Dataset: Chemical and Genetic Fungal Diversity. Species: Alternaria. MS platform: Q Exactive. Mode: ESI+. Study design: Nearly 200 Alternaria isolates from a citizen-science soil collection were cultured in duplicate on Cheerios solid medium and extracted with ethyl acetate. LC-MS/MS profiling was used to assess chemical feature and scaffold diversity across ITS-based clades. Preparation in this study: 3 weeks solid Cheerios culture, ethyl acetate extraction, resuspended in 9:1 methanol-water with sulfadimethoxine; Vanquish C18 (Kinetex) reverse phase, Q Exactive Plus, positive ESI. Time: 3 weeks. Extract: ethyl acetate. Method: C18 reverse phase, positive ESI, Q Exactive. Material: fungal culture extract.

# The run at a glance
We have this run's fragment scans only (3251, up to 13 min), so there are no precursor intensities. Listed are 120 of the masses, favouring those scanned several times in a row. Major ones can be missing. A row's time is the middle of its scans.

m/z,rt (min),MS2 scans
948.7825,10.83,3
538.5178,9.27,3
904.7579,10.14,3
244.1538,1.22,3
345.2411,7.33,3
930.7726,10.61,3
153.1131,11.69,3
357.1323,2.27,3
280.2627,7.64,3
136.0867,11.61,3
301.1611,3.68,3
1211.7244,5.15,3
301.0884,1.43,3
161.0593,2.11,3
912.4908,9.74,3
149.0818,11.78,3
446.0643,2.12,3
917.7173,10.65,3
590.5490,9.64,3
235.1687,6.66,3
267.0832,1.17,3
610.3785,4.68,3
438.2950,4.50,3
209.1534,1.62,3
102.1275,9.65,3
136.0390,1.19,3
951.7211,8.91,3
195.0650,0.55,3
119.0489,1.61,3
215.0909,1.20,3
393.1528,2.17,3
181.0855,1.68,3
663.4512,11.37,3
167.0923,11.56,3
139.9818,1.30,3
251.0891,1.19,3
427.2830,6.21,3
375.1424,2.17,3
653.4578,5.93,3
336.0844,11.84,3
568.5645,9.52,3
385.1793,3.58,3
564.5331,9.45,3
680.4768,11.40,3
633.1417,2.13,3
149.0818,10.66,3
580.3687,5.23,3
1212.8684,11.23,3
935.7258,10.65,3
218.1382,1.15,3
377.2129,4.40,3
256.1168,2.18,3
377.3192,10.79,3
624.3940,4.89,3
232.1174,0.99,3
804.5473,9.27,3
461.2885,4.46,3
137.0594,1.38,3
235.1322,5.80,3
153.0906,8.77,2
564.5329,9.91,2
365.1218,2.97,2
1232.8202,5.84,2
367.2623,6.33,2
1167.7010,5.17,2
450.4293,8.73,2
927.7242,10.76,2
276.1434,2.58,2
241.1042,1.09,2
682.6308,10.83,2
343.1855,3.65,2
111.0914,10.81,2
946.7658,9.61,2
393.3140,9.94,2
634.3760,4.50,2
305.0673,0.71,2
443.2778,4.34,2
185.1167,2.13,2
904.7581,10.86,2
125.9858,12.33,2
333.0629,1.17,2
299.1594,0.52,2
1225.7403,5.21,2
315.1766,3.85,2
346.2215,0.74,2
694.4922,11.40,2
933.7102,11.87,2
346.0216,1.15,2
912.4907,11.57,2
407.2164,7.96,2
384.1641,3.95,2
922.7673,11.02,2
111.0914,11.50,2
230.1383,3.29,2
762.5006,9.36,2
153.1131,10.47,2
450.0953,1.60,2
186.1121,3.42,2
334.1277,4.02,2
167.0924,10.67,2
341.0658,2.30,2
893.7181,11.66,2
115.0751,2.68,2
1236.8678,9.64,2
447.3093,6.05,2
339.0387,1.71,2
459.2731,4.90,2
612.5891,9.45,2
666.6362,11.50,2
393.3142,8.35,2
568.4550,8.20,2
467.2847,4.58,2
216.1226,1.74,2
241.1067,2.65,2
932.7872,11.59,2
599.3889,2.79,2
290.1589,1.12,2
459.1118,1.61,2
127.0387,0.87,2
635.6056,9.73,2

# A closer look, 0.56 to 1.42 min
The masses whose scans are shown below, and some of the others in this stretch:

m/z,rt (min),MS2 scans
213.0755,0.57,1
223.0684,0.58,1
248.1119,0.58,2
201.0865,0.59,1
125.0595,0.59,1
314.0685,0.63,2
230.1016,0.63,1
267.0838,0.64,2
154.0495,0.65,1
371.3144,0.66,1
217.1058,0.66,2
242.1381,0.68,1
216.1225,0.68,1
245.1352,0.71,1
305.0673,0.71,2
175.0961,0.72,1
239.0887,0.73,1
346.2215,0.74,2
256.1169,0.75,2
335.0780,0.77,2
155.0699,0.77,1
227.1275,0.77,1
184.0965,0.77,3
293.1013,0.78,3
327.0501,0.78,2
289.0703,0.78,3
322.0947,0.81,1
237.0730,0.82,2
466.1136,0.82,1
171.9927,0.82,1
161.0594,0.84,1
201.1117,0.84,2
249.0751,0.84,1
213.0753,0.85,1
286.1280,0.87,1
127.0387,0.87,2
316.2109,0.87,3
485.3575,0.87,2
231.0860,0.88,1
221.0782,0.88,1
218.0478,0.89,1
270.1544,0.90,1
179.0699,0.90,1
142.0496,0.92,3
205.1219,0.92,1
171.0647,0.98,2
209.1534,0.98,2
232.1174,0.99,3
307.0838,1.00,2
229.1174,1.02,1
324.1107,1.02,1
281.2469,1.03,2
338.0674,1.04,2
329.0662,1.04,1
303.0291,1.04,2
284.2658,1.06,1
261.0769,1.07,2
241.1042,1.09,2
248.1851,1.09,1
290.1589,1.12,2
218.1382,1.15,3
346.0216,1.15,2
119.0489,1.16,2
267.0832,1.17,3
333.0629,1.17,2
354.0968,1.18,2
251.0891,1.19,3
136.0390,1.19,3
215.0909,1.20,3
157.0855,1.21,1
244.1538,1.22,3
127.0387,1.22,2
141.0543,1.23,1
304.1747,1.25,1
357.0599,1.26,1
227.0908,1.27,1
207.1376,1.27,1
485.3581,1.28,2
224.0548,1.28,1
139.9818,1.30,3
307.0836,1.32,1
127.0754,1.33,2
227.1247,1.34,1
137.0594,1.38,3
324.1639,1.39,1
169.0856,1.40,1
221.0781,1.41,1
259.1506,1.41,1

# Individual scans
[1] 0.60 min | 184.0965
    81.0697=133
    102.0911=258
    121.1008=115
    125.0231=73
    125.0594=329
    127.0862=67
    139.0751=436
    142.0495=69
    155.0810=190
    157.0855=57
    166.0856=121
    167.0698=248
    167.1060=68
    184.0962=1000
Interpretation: Ion formula C9H14NO3+; adduct and structure open.
Annotated peaks:
184.0962: C9H14NO3+ (precursor)
167.0698: C9H11O3+ (NH3 lost)
166.0856: C9H12NO2+ (H2O lost)
142.0495: C6H8NO3+ (C3H6 lost)
139.0751: C8H11O2+ (CH3NO lost)
125.0594: C7H9O2+ (C2H5NO lost)
125.0231: C6H5O3+ (C3H9N lost)
102.0911: C5H12NO+ (C4H2O2 lost)
81.0697: C6H9+

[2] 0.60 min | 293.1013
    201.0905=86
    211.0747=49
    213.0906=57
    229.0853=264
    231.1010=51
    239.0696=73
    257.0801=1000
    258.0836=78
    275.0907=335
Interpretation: Level 2: Altenuene | C15H16O6 | [M+H]+ | c12cc(OC)cc(O)c1C(=O)OC1(C)CC(O)C(O)C=C21.
Annotated peaks:
275.0907: C15H15O5+ (H2O lost)
257.0801: C15H13O4+ (2 H2O lost)
239.0696: C15H11O3+ (3 H2O lost)
231.1010: C14H15O3+ (CH2O3 lost)
229.0853: C14H13O3+ (CH2O2 + H2O lost)
213.0906: C14H13O2+ (CH4O4 lost)
211.0747: C14H11O2+
201.0905: C13H13O2+ (C2H4O4 lost)

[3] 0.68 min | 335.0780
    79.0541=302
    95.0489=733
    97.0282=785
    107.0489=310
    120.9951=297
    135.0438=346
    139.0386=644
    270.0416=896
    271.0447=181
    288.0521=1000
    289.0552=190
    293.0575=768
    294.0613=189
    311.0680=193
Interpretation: Reads as metal adduct ion.

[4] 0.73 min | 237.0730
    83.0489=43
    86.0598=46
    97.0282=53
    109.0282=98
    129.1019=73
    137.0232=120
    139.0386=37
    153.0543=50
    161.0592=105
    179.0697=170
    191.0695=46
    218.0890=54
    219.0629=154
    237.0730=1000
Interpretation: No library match. No formula scored well. Mass differences fit H2O to 219.0629. Low-mass fragments fit 153.0543 C8H9O3+, 139.0386 C7H7O3+, 129.1019 C6H13N2O+, 109.0282 C6H5O2+, 97.0282 C5H5O2+, 86.0598 C4H8NO+, 83.0489 C5H7O+.

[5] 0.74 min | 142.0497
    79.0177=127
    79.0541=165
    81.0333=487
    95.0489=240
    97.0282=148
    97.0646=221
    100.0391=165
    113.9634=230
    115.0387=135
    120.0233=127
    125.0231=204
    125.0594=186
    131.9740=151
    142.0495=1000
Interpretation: Ion formula C6H8NO3+; adduct and structure open. A better scan would help confirm this.

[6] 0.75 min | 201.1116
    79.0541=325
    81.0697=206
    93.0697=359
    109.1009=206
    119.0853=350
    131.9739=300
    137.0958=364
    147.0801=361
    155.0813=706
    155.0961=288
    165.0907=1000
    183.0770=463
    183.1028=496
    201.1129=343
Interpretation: Likely formula C10H16O4 ([M+H]+, ion C10H17O4+).
Annotated peaks:
201.1129: C10H17O4+ (precursor)
165.0907: C10H13O2+ (2 H2O lost)
147.0801: C10H11O+ (3 H2O lost)
137.0958: C9H13O+ (CH2O2 + H2O lost)
119.0853: C9H11+
109.1009: C8H13+ (C2H4O4 lost)
93.0697: C7H9+
81.0697: C6H9+
79.0541: C6H7+

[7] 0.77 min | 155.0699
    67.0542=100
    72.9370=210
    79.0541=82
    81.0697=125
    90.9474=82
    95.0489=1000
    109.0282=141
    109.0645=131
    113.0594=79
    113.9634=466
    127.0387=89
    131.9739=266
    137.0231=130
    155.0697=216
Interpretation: Ion formula C8H11O3+; adduct and structure open.
Annotated peaks:
155.0697: C8H11O3+ (precursor)
127.0387: C6H7O3+ (C2H4 lost)
113.0594: C6H9O2+ (C2H2O lost)
109.0645: C7H9O+ (CH2O2 lost)
109.0282: C6H5O2+ (C2H6O lost)
95.0489: C6H7O+ (C2H4O2 lost)
81.0697: C6H9+ (C2H2O3 lost)
79.0541: C6H7+ (C2H4O3 lost)
67.0542: C5H7+ (C3H4O3 lost)

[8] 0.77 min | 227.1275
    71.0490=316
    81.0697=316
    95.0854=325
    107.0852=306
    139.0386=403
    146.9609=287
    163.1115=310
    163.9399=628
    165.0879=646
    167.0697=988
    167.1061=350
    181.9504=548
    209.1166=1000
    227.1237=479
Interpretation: Best ion formula, uncertain: C12H19O4+. A better scan would help confirm this.
Annotated peaks:
209.1166: C12H17O3+ (H2O lost)
167.1061: C10H15O2+ (C2H4O2 lost)
167.0697: C9H11O3+ (C3H8O lost)
163.1115: C11H15O+ (CH2O2 + H2O lost)
139.0386: C7H7O3+ (C5H12O lost)
107.0852: C8H11+
95.0854: C7H11+
81.0697: C6H9+
71.0490: C4H7O+

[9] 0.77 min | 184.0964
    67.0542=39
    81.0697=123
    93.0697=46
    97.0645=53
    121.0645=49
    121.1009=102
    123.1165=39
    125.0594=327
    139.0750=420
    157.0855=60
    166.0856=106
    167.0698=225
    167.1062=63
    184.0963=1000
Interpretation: Likely formula C9H13NO3 ([M+H]+, ion C9H14NO3+).
Annotated peaks:
184.0963: C9H14NO3+ (precursor)
167.0698: C9H11O3+ (NH3 lost)
166.0856: C9H12NO2+ (H2O lost)
157.0855: C8H13O3+ (HCN lost)
139.0750: C8H11O2+ (CH3NO lost)
125.0594: C7H9O2+ (C2H5NO lost)
121.0645: C8H9O+ (CH5NO2 lost)
97.0645: C6H9O+ (C3H5NO2 lost)
93.0697: C7H9+ (C2H5NO3 lost)
81.0697: C6H9+
67.0542: C5H7+
Candidates for C9H13NO3 [M+H]+, with the chance of each:
3-Aipta, CC(=O)C1=C(O)C(C(C)C)NC1=O (0.20)
something else (0.80)

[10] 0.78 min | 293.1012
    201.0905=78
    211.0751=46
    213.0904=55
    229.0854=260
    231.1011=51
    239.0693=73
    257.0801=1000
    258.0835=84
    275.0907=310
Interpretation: [M+H]+, C15H16O6, COc1cc(O)c2c(c1)C1=CC(O)C(O)CC1(C)OC2=O, Altenuene [level 2].
Annotated peaks:
275.0907: C15H15O5+ (H2O lost)
257.0801: C15H13O4+ (2 H2O lost)
239.0693: C15H11O3+ (3 H2O lost)
231.1011: C14H15O3+ (CH2O3 lost)
229.0854: C14H13O3+ (CH2O2 + H2O lost)
213.0904: C14H13O2+ (CH4O4 lost)
211.0751: C14H11O2+
201.0905: C13H13O2+ (C2H4O4 lost)

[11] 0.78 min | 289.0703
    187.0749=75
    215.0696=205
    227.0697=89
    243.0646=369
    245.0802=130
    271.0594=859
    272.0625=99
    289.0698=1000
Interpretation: Formula C15H12O6 ([M+H]+), rings plus double bonds: 10. No structure assigned.
Annotated peaks:
289.0698: C15H13O6+ (precursor)
271.0594: C15H11O5+ (H2O lost)
245.0802: C14H13O4+ (CO2 lost)
243.0646: C14H11O4+ (CH2O2 lost)
227.0697: C14H11O3+ (CH2O3 lost)
215.0696: C13H11O3+ (C2H2O3 lost)
187.0749: C12H11O2+

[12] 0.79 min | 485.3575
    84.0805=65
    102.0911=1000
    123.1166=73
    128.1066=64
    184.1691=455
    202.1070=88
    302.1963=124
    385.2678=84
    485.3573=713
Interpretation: Likely formula C26H48N2O6 ([M+H]+, ion C26H49N2O6+). Likely class: Piperidines.
Annotated peaks:
485.3573: C26H49N2O6+ (precursor)
385.2678: C20H37N2O5+
302.1963: C15H28NO5+
202.1070: C9H16NO4+
184.1691: C11H22NO+
128.1066: C7H14NO+
123.1166: C9H15+
102.0911: C5H12NO+
84.0805: C5H10N+
Candidates for C26H48N2O6 [M+H]+, with the chance of each:
CC1(C)CC(OC(=O)CCC(=O)OC2CC(C)(C)N(CCO)C(C)(C)C2)CC(C)(C)N1CCO (0.49)
CCON1C(C)(C)CC(OC(=O)CCC(=O)OC2CC(C)(C)N(OCC)C(C)(C)C2)CC1(C)C (0.05)
something else (0.46)

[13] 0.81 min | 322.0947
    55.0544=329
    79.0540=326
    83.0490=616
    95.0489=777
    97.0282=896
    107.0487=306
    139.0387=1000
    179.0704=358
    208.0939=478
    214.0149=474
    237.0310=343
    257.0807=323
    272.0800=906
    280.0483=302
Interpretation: Best ion formula, uncertain: C12H20NO7S+. A better scan would help confirm this.
Annotated peaks:
280.0483: C9H14NO7S+ (C3H6 lost)
272.0800: C8H18NO7S+ (C4H2 lost)
179.0704: C10H11O3+
139.0387: C7H7O3+
107.0487: C7H7O+
97.0282: C5H5O2+
95.0489: C6H7O+
83.0490: C5H7O+
79.0540: C6H7+
55.0544: C4H7+

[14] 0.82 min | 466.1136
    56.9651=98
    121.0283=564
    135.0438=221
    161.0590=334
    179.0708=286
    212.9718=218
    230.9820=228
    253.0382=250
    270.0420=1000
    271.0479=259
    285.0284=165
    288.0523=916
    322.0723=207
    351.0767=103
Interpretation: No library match. No formula scored well.

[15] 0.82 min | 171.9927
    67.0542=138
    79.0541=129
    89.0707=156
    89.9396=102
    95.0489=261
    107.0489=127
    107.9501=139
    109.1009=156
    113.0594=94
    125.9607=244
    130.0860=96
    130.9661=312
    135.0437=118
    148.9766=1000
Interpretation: Likely iron adduct ion: FeC4H8N2O2+. A better scan would help confirm this.

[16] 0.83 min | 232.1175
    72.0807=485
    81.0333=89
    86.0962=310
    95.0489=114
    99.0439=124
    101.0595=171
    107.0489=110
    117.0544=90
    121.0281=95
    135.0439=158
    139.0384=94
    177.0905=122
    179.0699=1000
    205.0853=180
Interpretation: Ion formula C10H18NO5+; adduct and structure open.
Annotated peaks:
179.0699: C10H11O3+ (2 H2O + NH3 lost)
139.0384: C7H7O3+
135.0439: C8H7O2+
121.0281: C7H5O2+
117.0544: C5H9O3+
107.0489: C7H7O+
101.0595: C5H9O2+
99.0439: C5H7O2+
95.0489: C6H7O+
81.0333: C5H5O+

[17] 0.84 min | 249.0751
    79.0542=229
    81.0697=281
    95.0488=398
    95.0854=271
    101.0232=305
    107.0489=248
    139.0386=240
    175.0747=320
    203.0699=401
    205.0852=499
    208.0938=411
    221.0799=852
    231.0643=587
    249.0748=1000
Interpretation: Ion formula C13H13O5+; adduct and structure open. A better scan would help confirm this.
Annotated peaks:
249.0748: C13H13O5+ (precursor)
231.0643: C13H11O4+ (H2O lost)
221.0799: C12H13O4+ (CO lost)
205.0852: C12H13O3+ (CO2 lost)
203.0699: C12H11O3+ (CH2O2 lost)
175.0747: C11H11O2+ (C2H2O3 lost)
139.0386: C7H7O3+
107.0489: C7H7O+
101.0232: C4H5O3+
95.0488: C6H7O+
81.0697: C6H9+
79.0542: C6H7+

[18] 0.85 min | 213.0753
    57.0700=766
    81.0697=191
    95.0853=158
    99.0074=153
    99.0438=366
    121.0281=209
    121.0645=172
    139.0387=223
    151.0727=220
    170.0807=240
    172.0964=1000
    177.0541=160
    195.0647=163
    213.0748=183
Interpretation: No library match. No formula scored well. Mass differences fit H2O to 195.0647, 2 H2O to 177.0541. Low-mass fragments fit 139.0387 C7H7O3+, 121.0645 C8H9O+, 99.0438 C5H7O2+, 99.0074 C4H3O3+, 95.0853 C7H11+, 81.0697 C6H9+, 57.0700 C4H9+.

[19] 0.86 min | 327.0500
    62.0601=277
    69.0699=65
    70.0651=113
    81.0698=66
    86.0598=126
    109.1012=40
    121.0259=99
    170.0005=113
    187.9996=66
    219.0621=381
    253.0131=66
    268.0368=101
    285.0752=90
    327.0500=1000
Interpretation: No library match. No formula scored well. Low-mass fragments fit 109.1012 C8H13+, 86.0598 C4H8NO+, 81.0698 C6H9+, 70.0651 C4H8N+, 69.0699 C5H9+, 62.0601 C2H8NO+. Possible markers: 70.0651 (proline immonium).

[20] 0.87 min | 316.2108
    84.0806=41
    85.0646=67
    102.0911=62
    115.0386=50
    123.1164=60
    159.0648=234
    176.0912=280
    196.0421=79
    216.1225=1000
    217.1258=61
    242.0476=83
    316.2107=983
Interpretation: Tentatively COC(=O)CCC(=O)OCCN1C(C)(C)CC(O)CC1(C)C (C16H29NO5, [M+H]+).
Annotated peaks:
316.2107: C16H30NO5+ (precursor)
216.1225: C10H18NO4+
176.0912: C7H14NO4+
159.0648: C7H11O4+
123.1164: C9H15+
115.0386: C5H7O3+
102.0911: C5H12NO+
85.0646: C5H9O+
84.0806: C5H10N+
Candidates for C16H29NO5 [M+H]+, with the chance of each:
COC(=O)CCC(=O)OCCN1C(C)(C)CC(O)CC1(C)C (0.65)
C=C(CC(=O)OC)OOCCN1C(C)(C)CC(O)CC1(C)C (0.06)
COC(=O)CCC(=O)OCCN1C(C)(C)CCC(O)C1(C)C (0.03)
something else (0.26)

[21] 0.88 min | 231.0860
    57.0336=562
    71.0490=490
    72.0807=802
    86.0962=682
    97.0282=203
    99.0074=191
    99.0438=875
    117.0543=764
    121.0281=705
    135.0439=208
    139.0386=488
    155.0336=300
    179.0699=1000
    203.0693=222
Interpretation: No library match. No formula scored well. Mass differences fit C5H8O4 to 99.0438. Low-mass fragments fit 155.0336 C7H7O4+, 139.0386 C7H7O3+, 117.0543 C5H9O3+, 99.0438 C5H7O2+, 99.0074 C4H3O3+, 97.0282 C5H5O2+, 72.0807 C4H10N+, 71.0490 C4H7O+, 57.0336 C3H5O+.

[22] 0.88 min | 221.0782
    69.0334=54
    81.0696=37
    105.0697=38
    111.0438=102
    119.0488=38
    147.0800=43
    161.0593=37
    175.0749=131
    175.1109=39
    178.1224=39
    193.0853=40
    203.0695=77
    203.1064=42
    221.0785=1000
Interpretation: Best ion formula, uncertain: C10H14NaO4+. A better scan would help confirm this.
Annotated peaks:
221.0785: C10H14NaO4+ (precursor)
161.0593: C10H9O2+
147.0800: C10H11O+
119.0488: C8H7O+
111.0438: C6H7O2+
105.0697: C8H9+
81.0696: C6H9+
69.0334: C4H5O+

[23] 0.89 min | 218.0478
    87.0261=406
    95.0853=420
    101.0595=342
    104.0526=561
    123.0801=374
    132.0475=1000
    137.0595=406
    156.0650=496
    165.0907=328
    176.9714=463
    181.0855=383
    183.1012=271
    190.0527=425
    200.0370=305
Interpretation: Likely formula C8H11NO4S ([M+H]+, ion C8H12NO4S+).
Annotated peaks:
200.0370: C8H10NO3S+ (H2O lost)
190.0527: C7H12NO3S+ (CO lost)
156.0650: C7H10NO3+ (CH2OS lost)
137.0595: C8H9O2+ (H3NO2S lost)
132.0475: C5H10NOS+ (C3H2O3 lost)
123.0801: C8H11O+ (HNO3S lost)
104.0526: C4H10NS+
101.0595: C5H9O2+
95.0853: C7H11+
87.0261: C4H7S+

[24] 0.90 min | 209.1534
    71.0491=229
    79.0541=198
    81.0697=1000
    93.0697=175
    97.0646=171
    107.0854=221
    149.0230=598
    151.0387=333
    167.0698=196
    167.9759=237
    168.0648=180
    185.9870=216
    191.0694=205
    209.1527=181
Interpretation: Ion formula C13H21O2+; adduct and structure open.
Annotated peaks:
209.1527: C13H21O2+ (precursor)
107.0854: C8H11+
97.0646: C6H9O+
93.0697: C7H9+
81.0697: C6H9+
79.0541: C6H7+
71.0491: C4H7O+
Candidates for C13H20O2 [M+H]+, with the chance of each:
CC(=O)C=CC12OC1(C)CCCC2(C)C (0.10)
CC1CC=C2C(C)(C)CC(=O)CC2(C)O1 (0.06)
(5alpha,8beta,9beta)-5,9-Epoxy-3,6-megastigmadien-8-ol, CC1OC2(C)C=CCC(C)(C)C2=CC1O (0.05)
something else (0.79)

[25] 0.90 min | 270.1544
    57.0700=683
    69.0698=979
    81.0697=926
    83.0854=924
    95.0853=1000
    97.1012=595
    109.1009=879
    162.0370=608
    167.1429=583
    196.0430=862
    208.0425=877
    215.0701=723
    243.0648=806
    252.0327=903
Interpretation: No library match. Tentative formulas, best first: C10H24NO7+ 0.11. Low-mass fragments fit 69.0698 C5H9+, 57.0700 C4H9+.

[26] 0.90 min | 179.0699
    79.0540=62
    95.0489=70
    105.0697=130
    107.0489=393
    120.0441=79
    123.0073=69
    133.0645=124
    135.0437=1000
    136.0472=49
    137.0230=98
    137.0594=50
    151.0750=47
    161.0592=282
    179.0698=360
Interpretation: Level 3: related to the [M+H-H2O]+ ion of Caffeic acid, O=C(O)C=Cc1ccc(O)c(O)c1, with +CH4 (+16.0313 Da). That gives C10H11O3+. The scaffold is a hypothesis.
Annotated peaks:
179.0698: C10H11O3+ (precursor)
161.0592: C10H9O2+ (H2O lost)
151.0750: C9H11O2+ (CO lost)
135.0437: C8H7O2+ (C2H4O lost)
133.0645: C9H9O+ (CH2O2 lost)
107.0489: C7H7O+ (C3H4O2 lost)
105.0697: C8H9+ (C2H2O3 lost)
95.0489: C6H7O+ (C4H4O2 lost)
79.0540: C6H7+

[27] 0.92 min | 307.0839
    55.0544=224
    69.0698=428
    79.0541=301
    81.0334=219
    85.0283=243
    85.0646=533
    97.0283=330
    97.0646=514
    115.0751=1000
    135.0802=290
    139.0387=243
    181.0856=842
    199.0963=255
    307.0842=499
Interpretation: Ion C12H19O7S+; neutral C12H18O7S, RDBE 4; structure open.
Annotated peaks:
307.0842: C12H19O7S+ (precursor)
199.0963: C10H15O4+
181.0856: C10H13O3+
139.0387: C7H7O3+
135.0802: C9H11O+
115.0751: C6H11O2+
97.0646: C6H9O+
97.0283: C5H5O2+
85.0646: C5H9O+
85.0283: C4H5O2+
81.0334: C5H5O+
79.0541: C6H7+
69.0698: C5H9+
55.0544: C4H7+

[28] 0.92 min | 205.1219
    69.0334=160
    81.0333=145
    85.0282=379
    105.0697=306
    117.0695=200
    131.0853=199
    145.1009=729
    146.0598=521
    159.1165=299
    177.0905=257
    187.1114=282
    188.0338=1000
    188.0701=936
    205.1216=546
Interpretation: Ion formula C13H17O2+; adduct and structure open.
Annotated peaks:
205.1216: C13H17O2+ (precursor)
187.1114: C13H15O+ (H2O lost)
177.0905: C11H13O2+ (C2H4 lost)
159.1165: C12H15+ (CH2O2 lost)
145.1009: C11H13+ (C2H4O2 lost)
131.0853: C10H11+ (C3H6O2 lost)
117.0695: C9H9+ (C4H8O2 lost)
105.0697: C8H9+
85.0282: C4H5O2+
81.0333: C5H5O+
69.0334: C4H5O+

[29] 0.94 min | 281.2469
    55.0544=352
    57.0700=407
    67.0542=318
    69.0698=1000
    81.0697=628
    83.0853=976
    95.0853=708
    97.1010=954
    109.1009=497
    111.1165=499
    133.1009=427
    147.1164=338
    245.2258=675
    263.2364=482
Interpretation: Ion formula C18H33O2+; adduct and structure open.
Annotated peaks:
263.2364: C18H31O+ (H2O lost)
245.2258: C18H29+ (2 H2O lost)
147.1164: C11H15+
133.1009: C10H13+
111.1165: C8H15+
109.1009: C8H13+
97.1010: C7H13+
95.0853: C7H11+
83.0853: C6H11+
81.0697: C6H9+
69.0698: C5H9+
67.0542: C5H7+
57.0700: C4H9+
55.0544: C4H7+

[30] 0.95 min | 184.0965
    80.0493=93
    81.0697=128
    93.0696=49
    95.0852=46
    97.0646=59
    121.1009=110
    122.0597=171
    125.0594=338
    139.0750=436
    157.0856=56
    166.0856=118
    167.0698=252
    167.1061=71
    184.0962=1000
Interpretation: Likely formula C9H13NO3 ([M+H]+, ion C9H14NO3+).
Annotated peaks:
184.0962: C9H14NO3+ (precursor)
167.0698: C9H11O3+ (NH3 lost)
166.0856: C9H12NO2+ (H2O lost)
157.0856: C8H13O3+ (HCN lost)
139.0750: C8H11O2+ (CH3NO lost)
125.0594: C7H9O2+ (C2H5NO lost)
122.0597: C7H8NO+ (C2H6O2 lost)
97.0646: C6H9O+ (C3H5NO2 lost)
95.0852: C7H11+ (C2H3NO3 lost)
93.0696: C7H9+ (C2H5NO3 lost)
81.0697: C6H9+
80.0493: C5H6N+
Candidates for C9H13NO3 [M+H]+, with the chance of each:
3-Aipta, CC(=O)C1=C(O)C(C(C)C)NC1=O (0.20)
something else (0.80)

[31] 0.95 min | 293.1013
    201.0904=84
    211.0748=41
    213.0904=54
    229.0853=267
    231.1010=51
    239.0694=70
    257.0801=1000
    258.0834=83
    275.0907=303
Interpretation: Putatively Altenuene (C15H16O6, [M+H]+): c1c(OC)cc(O)c2c1C1=CC(O)C(O)CC1(C)OC2=O.
Annotated peaks:
275.0907: C15H15O5+ (H2O lost)
257.0801: C15H13O4+ (2 H2O lost)
239.0694: C15H11O3+ (3 H2O lost)
231.1010: C14H15O3+ (CH2O3 lost)
229.0853: C14H13O3+ (CH2O2 + H2O lost)
213.0904: C14H13O2+ (CH4O4 lost)
211.0748: C14H11O2+
201.0904: C13H13O2+ (C2H4O4 lost)

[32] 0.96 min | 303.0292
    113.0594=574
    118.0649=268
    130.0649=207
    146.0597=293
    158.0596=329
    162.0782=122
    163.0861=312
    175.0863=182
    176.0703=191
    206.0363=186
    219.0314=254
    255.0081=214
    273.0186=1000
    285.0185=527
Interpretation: Likely formula C12H12Cl2N2O3 ([M+H]+, ion C12H13Cl2N2O3+).
Annotated peaks:
285.0185: C12H11Cl2N2O2+ (H2O lost)
273.0186: C11H11Cl2N2O2+ (CH2O lost)
255.0081: C11H9Cl2N2O+ (CH4O2 lost)
219.0314: C11H8ClN2O+
206.0363: C11H9ClNO+ (CH4ClNO2 lost)
176.0703: C10H10NO2+
175.0863: C10H11N2O+
163.0861: C9H11N2O+
162.0782: C9H10N2O+•
158.0596: C10H8NO+
146.0597: C9H8NO+
130.0649: C9H8N+
118.0649: C8H8N+
113.0594: C6H9O2+

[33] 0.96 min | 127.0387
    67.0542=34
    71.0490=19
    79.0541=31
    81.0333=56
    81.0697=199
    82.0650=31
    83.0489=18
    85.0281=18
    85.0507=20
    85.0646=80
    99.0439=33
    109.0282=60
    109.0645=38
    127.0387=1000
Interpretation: Ion formula C6H7O3+; adduct and structure open.

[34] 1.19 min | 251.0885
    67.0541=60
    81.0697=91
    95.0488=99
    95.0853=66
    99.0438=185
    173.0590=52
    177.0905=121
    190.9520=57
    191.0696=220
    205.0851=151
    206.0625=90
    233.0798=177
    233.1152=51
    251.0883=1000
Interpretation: Ion formula C11H16NaO5+; adduct and structure open. This ion alone may not settle the call.
Annotated peaks:
251.0883: C11H16NaO5+ (precursor)
191.0696: C11H11O3+
177.0905: C11H13O2+
173.0590: C11H9O2+
99.0438: C5H7O2+
95.0853: C7H11+
95.0488: C6H7O+
81.0697: C6H9+
67.0541: C5H7+

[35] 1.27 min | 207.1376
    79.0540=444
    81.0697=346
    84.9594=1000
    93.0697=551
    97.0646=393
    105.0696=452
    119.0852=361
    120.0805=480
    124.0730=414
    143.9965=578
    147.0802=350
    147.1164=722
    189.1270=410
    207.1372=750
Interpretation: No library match. No formula scored well. Mass differences fit H2O to 189.1270, C2H4O2 to 147.1164. Low-mass fragments fit 147.1164 C11H15+, 119.0852 C9H11+, 105.0696 C8H9+, 97.0646 C6H9O+, 93.0697 C7H9+, 81.0697 C6H9+, 79.0540 C6H7+.

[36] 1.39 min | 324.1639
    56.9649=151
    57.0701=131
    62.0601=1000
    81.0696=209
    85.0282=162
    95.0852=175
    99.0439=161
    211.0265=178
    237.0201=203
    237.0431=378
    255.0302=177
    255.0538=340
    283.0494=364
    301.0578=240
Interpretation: Best ion formula, uncertain: C13H26NO8+. This ion alone may not settle the call. Much of the strong signal is not assigned to this ion.

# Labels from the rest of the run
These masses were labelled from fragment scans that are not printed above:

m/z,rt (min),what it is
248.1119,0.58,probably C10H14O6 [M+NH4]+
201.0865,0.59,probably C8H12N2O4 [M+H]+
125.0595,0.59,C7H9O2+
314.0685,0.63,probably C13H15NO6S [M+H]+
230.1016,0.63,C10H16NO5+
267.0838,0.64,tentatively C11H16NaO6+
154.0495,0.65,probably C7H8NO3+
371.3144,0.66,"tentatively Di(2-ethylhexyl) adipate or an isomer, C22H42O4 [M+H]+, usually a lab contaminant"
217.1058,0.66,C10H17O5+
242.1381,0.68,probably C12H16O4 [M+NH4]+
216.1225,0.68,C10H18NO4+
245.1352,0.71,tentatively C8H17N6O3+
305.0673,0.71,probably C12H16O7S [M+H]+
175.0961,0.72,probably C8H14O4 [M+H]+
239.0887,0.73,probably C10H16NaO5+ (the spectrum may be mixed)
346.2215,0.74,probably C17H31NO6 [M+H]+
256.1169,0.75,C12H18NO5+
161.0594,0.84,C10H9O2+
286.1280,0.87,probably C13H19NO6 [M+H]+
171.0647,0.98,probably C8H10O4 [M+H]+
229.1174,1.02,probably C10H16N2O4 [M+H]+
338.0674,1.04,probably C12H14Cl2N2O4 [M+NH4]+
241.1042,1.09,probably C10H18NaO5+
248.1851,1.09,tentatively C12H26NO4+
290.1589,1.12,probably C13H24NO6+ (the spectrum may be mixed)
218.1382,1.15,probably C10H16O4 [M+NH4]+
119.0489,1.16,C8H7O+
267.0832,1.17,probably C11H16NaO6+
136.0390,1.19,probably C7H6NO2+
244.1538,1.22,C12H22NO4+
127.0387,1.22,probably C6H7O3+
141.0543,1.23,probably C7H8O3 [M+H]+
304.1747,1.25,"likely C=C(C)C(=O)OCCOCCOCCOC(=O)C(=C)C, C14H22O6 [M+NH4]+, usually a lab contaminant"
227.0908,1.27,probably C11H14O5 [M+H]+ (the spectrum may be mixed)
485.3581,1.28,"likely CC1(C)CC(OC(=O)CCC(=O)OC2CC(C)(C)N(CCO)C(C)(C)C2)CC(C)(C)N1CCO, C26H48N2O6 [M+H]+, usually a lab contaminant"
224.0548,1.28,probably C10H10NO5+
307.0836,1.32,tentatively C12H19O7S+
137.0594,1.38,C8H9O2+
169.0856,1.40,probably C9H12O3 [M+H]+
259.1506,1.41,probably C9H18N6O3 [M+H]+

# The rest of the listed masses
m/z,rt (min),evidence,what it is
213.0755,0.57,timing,probably [M+H-H2O]+ of the molecule that gives 248.1119 (C10H14O6)
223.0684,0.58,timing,probably [M+Na]+ of the molecule that gives 201.0865 (C8H12N2O4)
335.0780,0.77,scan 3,probably a metal adduct ion
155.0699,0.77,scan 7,C8H11O3+
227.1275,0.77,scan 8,tentatively C12H19O4+
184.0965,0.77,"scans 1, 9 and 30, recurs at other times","probably C9H13NO3 [M+H]+ (perhaps background, or a peak's tail)"
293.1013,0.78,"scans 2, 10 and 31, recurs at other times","putatively Altenuene, C15H16O6 [M+H]+ (perhaps background, or a peak's tail)"
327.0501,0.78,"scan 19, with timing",probably [M+Na]+ of the molecule that gives 305.0673 (C12H16O7S)
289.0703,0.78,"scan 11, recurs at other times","probably C15H12O6 [M+H]+ (perhaps background, or a peak's tail)"
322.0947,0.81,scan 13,tentatively C12H20NO7S+
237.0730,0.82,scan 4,unassigned
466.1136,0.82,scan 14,unassigned
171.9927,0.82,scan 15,probably an iron adduct ion
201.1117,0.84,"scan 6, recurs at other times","probably C10H16O4 [M+H]+ (perhaps background, or a peak's tail)"
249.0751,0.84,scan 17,probably C13H13O5+
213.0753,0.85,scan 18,unassigned
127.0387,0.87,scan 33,probably C6H7O3+
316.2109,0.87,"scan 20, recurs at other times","tentatively COC(=O)CCC(=O)OCCN1C(C)(C)CC(O)CC1(C)C, C16H29NO5 [M+H]+, usually a lab contaminant (perhaps background, or a peak's tail)"
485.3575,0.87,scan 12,probably C26H48N2O6 [M+H]+
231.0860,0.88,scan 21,unassigned
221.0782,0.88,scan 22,tentatively C10H14NaO4+
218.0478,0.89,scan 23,probably C8H11NO4S [M+H]+
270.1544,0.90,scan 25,unassigned
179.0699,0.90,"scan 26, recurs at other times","C10H11O3+ (perhaps background, or a peak's tail)"
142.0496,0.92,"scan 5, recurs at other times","probably C6H8NO3+ (perhaps background, or a peak's tail)"
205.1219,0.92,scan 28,C13H17O2+
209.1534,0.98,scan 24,C13H21O2+
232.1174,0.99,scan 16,C10H18NO5+
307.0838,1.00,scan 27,C12H19O7S+
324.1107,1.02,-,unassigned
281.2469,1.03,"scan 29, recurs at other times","C18H33O2+ (perhaps background, or a peak's tail)"
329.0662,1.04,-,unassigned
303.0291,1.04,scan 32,probably C12H12Cl2N2O3 [M+H]+
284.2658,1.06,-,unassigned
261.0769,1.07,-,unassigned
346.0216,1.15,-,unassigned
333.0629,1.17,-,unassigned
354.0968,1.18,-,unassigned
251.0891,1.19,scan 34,probably C11H16NaO5+
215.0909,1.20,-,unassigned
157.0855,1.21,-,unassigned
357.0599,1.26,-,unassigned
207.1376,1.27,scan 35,unassigned
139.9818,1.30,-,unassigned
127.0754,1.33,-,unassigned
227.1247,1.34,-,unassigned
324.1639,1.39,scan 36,tentatively C13H26NO8+ (the spectrum may be mixed)
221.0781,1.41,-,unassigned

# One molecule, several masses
- At 0.58 min, 2 masses probably come from one molecule, C10H14O6: 248.1119 [M+NH4]+ and 213.0755 [M+H-H2O]+.
- At 0.59 min, 2 masses probably come from one molecule, C8H12N2O4: 201.0865 [M+H]+ and 223.0684 [M+Na]+.
- At 0.71 min, 2 masses probably come from one molecule, C12H16O7S: 305.0673 [M+H]+ and 327.0501 [M+Na]+.